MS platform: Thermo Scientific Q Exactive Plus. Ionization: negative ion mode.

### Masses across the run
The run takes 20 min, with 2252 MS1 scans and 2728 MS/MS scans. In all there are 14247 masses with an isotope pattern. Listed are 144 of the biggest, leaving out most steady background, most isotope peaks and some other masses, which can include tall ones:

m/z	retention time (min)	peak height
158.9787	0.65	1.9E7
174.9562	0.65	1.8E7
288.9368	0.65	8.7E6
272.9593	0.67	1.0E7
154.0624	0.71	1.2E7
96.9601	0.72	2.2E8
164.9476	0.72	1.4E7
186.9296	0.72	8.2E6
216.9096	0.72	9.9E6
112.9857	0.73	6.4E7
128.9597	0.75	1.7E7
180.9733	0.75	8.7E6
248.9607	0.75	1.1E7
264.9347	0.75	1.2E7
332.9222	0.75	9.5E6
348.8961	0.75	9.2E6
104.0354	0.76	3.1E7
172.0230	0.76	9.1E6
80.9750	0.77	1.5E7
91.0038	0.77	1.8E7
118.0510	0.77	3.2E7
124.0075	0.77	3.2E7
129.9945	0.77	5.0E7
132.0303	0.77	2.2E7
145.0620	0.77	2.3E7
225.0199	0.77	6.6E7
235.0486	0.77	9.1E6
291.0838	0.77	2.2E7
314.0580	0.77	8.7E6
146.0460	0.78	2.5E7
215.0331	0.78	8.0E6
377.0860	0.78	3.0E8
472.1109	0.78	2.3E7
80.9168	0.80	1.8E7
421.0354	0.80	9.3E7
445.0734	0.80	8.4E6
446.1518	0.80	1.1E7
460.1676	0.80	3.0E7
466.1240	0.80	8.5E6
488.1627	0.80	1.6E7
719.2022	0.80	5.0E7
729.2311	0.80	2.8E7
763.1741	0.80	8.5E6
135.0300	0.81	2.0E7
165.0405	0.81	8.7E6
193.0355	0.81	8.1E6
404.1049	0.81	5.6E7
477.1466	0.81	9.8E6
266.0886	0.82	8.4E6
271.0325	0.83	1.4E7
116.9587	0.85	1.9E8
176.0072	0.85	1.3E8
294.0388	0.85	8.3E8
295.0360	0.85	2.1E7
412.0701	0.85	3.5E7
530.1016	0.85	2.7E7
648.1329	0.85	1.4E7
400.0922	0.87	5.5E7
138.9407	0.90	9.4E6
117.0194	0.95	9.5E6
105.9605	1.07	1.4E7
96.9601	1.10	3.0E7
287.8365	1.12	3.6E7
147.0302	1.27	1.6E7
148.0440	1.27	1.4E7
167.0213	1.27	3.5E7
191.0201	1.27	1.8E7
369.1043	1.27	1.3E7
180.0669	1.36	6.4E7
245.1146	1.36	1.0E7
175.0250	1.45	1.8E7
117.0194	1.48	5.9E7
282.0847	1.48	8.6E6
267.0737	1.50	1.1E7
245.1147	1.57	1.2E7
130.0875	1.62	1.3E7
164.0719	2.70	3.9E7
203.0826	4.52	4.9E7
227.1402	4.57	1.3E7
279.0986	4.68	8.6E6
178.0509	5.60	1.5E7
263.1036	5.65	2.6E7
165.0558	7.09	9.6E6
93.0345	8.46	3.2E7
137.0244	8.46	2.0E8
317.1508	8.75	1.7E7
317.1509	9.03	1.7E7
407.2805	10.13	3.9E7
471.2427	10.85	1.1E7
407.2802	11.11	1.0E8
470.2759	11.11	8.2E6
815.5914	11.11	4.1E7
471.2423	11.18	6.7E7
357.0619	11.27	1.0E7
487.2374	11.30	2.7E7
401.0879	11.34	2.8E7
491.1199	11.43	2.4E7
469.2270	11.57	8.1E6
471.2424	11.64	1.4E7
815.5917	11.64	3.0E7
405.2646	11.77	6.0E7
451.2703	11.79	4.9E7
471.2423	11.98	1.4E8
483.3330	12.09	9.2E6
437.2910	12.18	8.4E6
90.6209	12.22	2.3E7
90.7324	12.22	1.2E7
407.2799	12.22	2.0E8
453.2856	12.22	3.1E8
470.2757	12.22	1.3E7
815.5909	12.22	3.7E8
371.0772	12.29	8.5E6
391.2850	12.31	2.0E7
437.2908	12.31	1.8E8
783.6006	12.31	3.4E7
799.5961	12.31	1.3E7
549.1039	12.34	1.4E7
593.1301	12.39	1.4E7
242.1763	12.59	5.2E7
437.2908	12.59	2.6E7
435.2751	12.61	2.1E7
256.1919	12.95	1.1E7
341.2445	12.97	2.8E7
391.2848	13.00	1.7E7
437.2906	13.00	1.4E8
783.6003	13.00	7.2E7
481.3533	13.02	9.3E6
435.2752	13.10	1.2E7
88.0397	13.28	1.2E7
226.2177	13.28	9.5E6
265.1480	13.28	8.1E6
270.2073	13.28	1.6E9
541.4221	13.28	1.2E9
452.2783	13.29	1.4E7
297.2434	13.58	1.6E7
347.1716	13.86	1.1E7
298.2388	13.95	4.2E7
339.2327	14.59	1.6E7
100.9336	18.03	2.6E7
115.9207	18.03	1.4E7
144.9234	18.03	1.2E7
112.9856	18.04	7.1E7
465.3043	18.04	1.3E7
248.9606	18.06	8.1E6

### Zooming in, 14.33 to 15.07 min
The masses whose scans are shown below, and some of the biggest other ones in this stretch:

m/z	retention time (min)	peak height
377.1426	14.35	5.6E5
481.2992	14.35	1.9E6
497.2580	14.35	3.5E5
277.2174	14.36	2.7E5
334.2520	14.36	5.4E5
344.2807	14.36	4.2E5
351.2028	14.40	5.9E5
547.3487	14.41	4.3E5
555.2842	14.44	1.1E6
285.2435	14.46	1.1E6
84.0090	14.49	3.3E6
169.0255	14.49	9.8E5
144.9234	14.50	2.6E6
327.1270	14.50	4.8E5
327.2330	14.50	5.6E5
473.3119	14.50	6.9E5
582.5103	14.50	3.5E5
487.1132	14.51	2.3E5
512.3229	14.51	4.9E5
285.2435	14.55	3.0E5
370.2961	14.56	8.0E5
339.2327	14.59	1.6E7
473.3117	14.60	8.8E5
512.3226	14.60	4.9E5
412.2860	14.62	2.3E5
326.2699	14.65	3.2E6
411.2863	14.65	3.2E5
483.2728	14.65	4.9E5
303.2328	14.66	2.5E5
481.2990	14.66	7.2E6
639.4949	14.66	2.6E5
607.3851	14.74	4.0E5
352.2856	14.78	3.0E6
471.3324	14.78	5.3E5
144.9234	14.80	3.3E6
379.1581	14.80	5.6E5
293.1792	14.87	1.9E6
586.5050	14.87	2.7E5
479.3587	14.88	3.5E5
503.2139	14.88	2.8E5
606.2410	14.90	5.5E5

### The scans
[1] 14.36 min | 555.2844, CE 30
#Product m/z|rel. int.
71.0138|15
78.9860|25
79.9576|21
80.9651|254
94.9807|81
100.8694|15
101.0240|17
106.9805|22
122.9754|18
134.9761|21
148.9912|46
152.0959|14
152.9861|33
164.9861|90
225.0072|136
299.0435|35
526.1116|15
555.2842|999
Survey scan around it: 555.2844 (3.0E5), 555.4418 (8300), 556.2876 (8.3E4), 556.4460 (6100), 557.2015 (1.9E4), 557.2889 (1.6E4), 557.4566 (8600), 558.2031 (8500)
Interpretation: A weak lead: SQMG 16:0, C25H48O11S, [M-H]-. (p = 0.61).
Peak formulas, by exact mass:
71.0138: C3H3O2-
78.9860: CH3O2S-
80.9651: HO3S-
94.9807: CH3O3S-
101.0240: C4H5O3-
106.9805: C2H3O3S-
122.9754: C2H3O4S-
134.9761: C3H3O4S-
148.9912: C4H5O4S-
152.9861: C3H5O5S-
164.9861: C4H5O5S-
225.0072: C6H9O7S-
299.0435: C9H15O9S-
555.2842: C25H47O11S- (precursor)

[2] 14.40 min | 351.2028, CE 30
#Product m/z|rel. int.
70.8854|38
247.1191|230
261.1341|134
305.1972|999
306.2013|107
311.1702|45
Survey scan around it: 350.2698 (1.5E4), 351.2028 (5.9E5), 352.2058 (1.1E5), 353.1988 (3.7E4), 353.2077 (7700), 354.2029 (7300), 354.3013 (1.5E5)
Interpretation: The ion is best explained as C16H31O8-.
Peak formulas, by exact mass:
247.1191: C11H19O6-
261.1341: C12H21O6- (loss of C4H10O2)
305.1972: C15H29O6- (loss of CH2O2)
311.1702: C13H27O8- (loss of C3H4)

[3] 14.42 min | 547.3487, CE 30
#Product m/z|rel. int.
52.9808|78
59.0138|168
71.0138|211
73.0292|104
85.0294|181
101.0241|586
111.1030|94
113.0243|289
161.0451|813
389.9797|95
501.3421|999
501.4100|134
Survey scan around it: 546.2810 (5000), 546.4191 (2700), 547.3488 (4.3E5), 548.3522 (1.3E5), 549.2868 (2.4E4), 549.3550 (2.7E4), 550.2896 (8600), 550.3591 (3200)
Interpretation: Ion formula C28H51O10-; adduct and structure open. (p = 1.00).
Peak formulas, by exact mass:
59.0138: C2H3O2-
71.0138: C3H3O2-
73.0292: C3H5O2-
85.0294: C4H5O2-
101.0241: C4H5O3-
113.0243: C5H5O3-
161.0451: C6H9O5-
501.3421: C27H49O8- (loss of CH2O2)

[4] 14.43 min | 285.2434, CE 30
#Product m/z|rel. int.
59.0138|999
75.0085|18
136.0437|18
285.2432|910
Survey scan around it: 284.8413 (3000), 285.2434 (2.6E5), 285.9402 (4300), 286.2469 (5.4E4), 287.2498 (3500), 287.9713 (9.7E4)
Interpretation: C17H33O3-; most likely C17H34O3 as [M-H]-. No structure assigned. (p = 0.74).
Peak formulas, by exact mass:
59.0138: C2H3O2-
285.2432: C17H33O3- (precursor)

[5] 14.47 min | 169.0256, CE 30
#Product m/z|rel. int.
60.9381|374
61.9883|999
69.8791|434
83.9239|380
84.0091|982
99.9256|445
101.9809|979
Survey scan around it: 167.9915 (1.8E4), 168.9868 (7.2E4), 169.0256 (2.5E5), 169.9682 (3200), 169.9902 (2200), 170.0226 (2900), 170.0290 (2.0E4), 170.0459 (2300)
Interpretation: Tentative composition C6H5N2O4-. Much of the strong signal is not assigned to this ion.

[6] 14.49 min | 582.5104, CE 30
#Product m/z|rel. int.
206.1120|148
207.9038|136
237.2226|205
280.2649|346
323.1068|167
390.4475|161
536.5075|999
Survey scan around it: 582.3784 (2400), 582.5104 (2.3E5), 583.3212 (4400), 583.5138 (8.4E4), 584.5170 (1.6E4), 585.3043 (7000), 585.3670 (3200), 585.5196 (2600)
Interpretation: Ion formula C35H68NO5-; adduct and structure open. A better scan would help confirm this.

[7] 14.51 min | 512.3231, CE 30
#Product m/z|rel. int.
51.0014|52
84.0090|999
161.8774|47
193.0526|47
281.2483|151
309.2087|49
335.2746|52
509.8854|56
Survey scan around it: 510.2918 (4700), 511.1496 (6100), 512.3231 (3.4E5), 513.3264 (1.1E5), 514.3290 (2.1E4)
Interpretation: Ranked ion formulas (unconfirmed): C27H46NO8-, score 0.83. The first would be C27H47NO8 as [M-H]-. If C27H46NO8-: fragment formulas: 335.2746 C25H35-, 281.2483 C18H33O2-, 84.0090 C3H2NO2-.

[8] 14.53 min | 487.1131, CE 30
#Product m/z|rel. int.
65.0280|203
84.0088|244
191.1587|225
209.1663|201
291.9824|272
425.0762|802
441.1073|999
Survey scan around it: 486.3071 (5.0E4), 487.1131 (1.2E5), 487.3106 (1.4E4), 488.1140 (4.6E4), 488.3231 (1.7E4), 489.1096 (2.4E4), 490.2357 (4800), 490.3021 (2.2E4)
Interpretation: Ranked ion formulas (unconfirmed): C19H24N2O11P-, score 0.48. Precursor loses CH2O2 to 441.1073.

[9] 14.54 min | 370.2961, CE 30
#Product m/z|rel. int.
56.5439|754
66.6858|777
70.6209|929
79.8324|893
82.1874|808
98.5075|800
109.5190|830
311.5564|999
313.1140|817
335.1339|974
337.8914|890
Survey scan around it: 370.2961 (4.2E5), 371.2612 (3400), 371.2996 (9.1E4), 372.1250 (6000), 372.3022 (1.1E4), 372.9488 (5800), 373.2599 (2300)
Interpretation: Tentative composition C21H40NO4-. Much of the strong signal is not assigned to this ion.

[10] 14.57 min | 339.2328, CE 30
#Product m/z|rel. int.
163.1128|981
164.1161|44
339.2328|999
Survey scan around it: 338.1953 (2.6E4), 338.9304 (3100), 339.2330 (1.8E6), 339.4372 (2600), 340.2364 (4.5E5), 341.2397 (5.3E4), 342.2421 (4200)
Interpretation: [M-H]- of C23H32O2, probably 2,2`-Methylenebis(6-tert-butyl-p-cresol), Cc1cc(Cc2cc(C)cc(C(C)(C)C)c2O)c(O)c(C(C)(C)C)c1. (p = 0.88).
Peak formulas, by exact mass:
163.1128: C11H15O- from *c1cc(C)cc(C(C)(C)C)c1O
339.2328: C23H31O2- (precursor)
Ranked candidates for C23H32O2 [M-H]-:
2,2`-Methylenebis(6-tert-butyl-p-cresol), Cc1cc(Cc2cc(C)cc(C(C)(C)C)c2O)c(O)c(C(C)(C)C)c1 88%
other 12%

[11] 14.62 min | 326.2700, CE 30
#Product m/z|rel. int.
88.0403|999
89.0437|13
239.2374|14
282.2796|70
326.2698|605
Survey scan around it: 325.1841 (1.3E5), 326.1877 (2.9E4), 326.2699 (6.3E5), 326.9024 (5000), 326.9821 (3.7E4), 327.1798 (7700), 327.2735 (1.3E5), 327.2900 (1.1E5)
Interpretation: Tentatively Ala-C16:0, CCCCCCCCCCCCCCCC(=O)NC(C)C(=O)O or a related isomer (C19H37NO3, [M-H]-). (p = 0.51). Class: Carboxylic acids and derivatives.
Peak formulas, by exact mass:
88.0403: C3H6NO2-
282.2796: C18H36NO- (loss of CO2)
326.2698: C19H36NO3- (precursor)

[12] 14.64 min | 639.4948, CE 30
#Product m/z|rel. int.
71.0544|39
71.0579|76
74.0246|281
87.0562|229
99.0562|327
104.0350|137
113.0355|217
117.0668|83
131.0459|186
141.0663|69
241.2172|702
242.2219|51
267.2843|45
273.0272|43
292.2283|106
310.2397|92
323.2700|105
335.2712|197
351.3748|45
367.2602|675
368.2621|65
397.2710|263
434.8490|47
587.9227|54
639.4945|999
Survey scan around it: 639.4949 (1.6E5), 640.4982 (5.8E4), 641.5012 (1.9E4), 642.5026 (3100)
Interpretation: Ion formula C36H67N2O7-; adduct and structure open. (p = 1.00).
Peak formulas, by exact mass:
74.0246: C2H4NO2-
87.0562: C3H7N2O-
99.0562: C4H7N2O-
104.0350: C3H6NO3-
113.0355: C4H5N2O2-
117.0668: C4H9N2O2-
131.0459: C4H7N2O3-
141.0663: C6H9N2O2-
241.2172: C15H29O2-
292.2283: C18H30NO2-
310.2397: C18H32NO3-
323.2700: C19H35N2O2-
335.2712: C20H35N2O2-
351.3748: C23H47N2-
367.2602: C20H35N2O4-
397.2710: C21H37N2O5-
639.4945: C36H67N2O7- (precursor)

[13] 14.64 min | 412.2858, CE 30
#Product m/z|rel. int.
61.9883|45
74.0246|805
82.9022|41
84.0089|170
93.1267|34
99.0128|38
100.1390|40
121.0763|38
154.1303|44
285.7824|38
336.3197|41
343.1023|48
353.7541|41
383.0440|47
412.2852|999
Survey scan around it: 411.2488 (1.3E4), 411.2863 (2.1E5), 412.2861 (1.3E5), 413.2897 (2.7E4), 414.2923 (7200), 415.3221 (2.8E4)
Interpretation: Tentative composition C26H38NO3-. A better scan would help confirm this. (p = 0.86).
Peak formulas, by exact mass:
74.0246: C2H4NO2-
84.0089: C3H2NO2-
412.2852: C26H38NO3- (precursor)

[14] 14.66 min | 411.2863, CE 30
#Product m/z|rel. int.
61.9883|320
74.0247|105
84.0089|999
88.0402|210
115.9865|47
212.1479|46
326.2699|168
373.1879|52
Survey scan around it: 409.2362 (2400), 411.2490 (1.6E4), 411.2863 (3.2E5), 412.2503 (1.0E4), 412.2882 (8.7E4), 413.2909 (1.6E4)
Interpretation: Ranked ion formulas (unconfirmed): C22H39N2O5-, score 0.85. If C22H39N2O5-: assigned ions: 326.2699 C19H36NO3-, 88.0402 C3H6NO2-, 84.0089 C3H2NO2-, 74.0247 C2H4NO2-.

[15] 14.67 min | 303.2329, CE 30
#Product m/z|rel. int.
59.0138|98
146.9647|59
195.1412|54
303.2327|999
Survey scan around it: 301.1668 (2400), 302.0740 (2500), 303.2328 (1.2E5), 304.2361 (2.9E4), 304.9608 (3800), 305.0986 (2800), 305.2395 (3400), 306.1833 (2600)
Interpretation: Tentative composition C20H31O2-.

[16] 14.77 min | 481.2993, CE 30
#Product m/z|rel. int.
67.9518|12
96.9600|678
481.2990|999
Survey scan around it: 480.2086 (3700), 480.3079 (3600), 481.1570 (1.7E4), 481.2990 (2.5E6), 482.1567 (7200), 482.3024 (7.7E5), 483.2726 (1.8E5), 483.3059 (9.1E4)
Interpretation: C27H45O5S-; most likely C27H46O5S as [M-H]-. No structure assigned. A better scan would help confirm this. (p = 0.89).
Peak formulas, by exact mass:
96.9600: HO4S-
481.2990: C27H45O5S- (precursor)
Ranked candidates for C27H46O5S [M-H]-:
larsucosterol, CC(CCCC(C)(C)O)C1CCC2C3CC=C4CC(OS(=O)(=O)O)CCC4(C)C3CCC12C 39%
hydroxycholesterol 24-sulfate, CC(C)C(CCC(C)C1CCC2C3CC=C4CC(O)CCC4(C)C3CCC12C)OS(=O)(=O)O 7%
hydroxycholesterol 3-sulfate, CC(C)C(O)CCC(C)C1CCC2C3CC=C4CC(OS(=O)(=O)O)CCC4(C)C3CCC12C 6%
26-hydroxycholesterol 3-sulfate, CC(CO)CCCC(C)C1CCC2C3CC=C4CC(OS(=O)(=O)O)CCC4(C)C3CCC12C 3%
CC(C)CCCC(C)C1CCC2C3CC4OC45CC(OS(=O)(=O)O)CCC5(C)C3CCC12C 3%
other 42%

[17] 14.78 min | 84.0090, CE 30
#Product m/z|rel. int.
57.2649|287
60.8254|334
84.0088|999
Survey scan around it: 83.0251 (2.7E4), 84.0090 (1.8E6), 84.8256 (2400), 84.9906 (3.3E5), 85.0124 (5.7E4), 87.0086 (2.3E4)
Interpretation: Tentative composition C3H2NO2-. May be an in-source fragment.

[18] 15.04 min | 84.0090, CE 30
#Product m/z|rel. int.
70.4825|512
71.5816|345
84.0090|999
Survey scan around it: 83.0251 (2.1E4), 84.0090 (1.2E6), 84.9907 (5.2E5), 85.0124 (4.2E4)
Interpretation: Tentative composition C3H2NO2-. May be an in-source fragment.

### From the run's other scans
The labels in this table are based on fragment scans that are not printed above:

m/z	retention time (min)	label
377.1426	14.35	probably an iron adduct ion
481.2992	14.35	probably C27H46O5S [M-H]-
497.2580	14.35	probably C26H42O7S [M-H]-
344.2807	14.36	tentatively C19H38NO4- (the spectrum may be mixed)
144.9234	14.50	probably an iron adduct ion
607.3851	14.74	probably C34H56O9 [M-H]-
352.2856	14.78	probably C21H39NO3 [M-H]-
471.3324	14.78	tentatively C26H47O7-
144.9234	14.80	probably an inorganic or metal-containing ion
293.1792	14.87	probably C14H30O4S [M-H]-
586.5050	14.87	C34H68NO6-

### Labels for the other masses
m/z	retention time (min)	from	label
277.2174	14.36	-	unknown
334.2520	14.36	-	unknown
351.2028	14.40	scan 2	C16H31O8-
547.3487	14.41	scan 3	C28H51O10-
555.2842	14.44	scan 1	tentatively SQMG 16:0, C25H48O11S [M-H]-
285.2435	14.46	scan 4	probably C17H34O3 [M-H]-
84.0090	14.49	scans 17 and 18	tentatively C3H2NO2-
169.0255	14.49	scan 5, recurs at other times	tentatively C6H5N2O4- (the spectrum may be mixed) (perhaps background, or a peak's tail)
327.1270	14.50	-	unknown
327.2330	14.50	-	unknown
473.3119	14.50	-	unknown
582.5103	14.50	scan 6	probably C35H68NO5-
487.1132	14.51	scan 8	unknown
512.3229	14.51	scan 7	unknown
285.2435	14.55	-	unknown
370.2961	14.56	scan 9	tentatively C21H40NO4- (the spectrum may be mixed)
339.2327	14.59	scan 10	likely 2,2`-Methylenebis(6-tert-butyl-p-cresol), C23H32O2 [M-H]-, usually a lab contaminant
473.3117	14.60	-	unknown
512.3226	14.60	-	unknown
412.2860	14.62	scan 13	tentatively C26H38NO3-
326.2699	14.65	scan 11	tentatively Ala-C16:0 or an isomer, C19H37NO3 [M-H]-
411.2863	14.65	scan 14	unknown
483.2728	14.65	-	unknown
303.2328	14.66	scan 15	tentatively C20H31O2-
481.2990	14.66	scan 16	probably C27H46O5S [M-H]-
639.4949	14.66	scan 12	C36H67N2O7-
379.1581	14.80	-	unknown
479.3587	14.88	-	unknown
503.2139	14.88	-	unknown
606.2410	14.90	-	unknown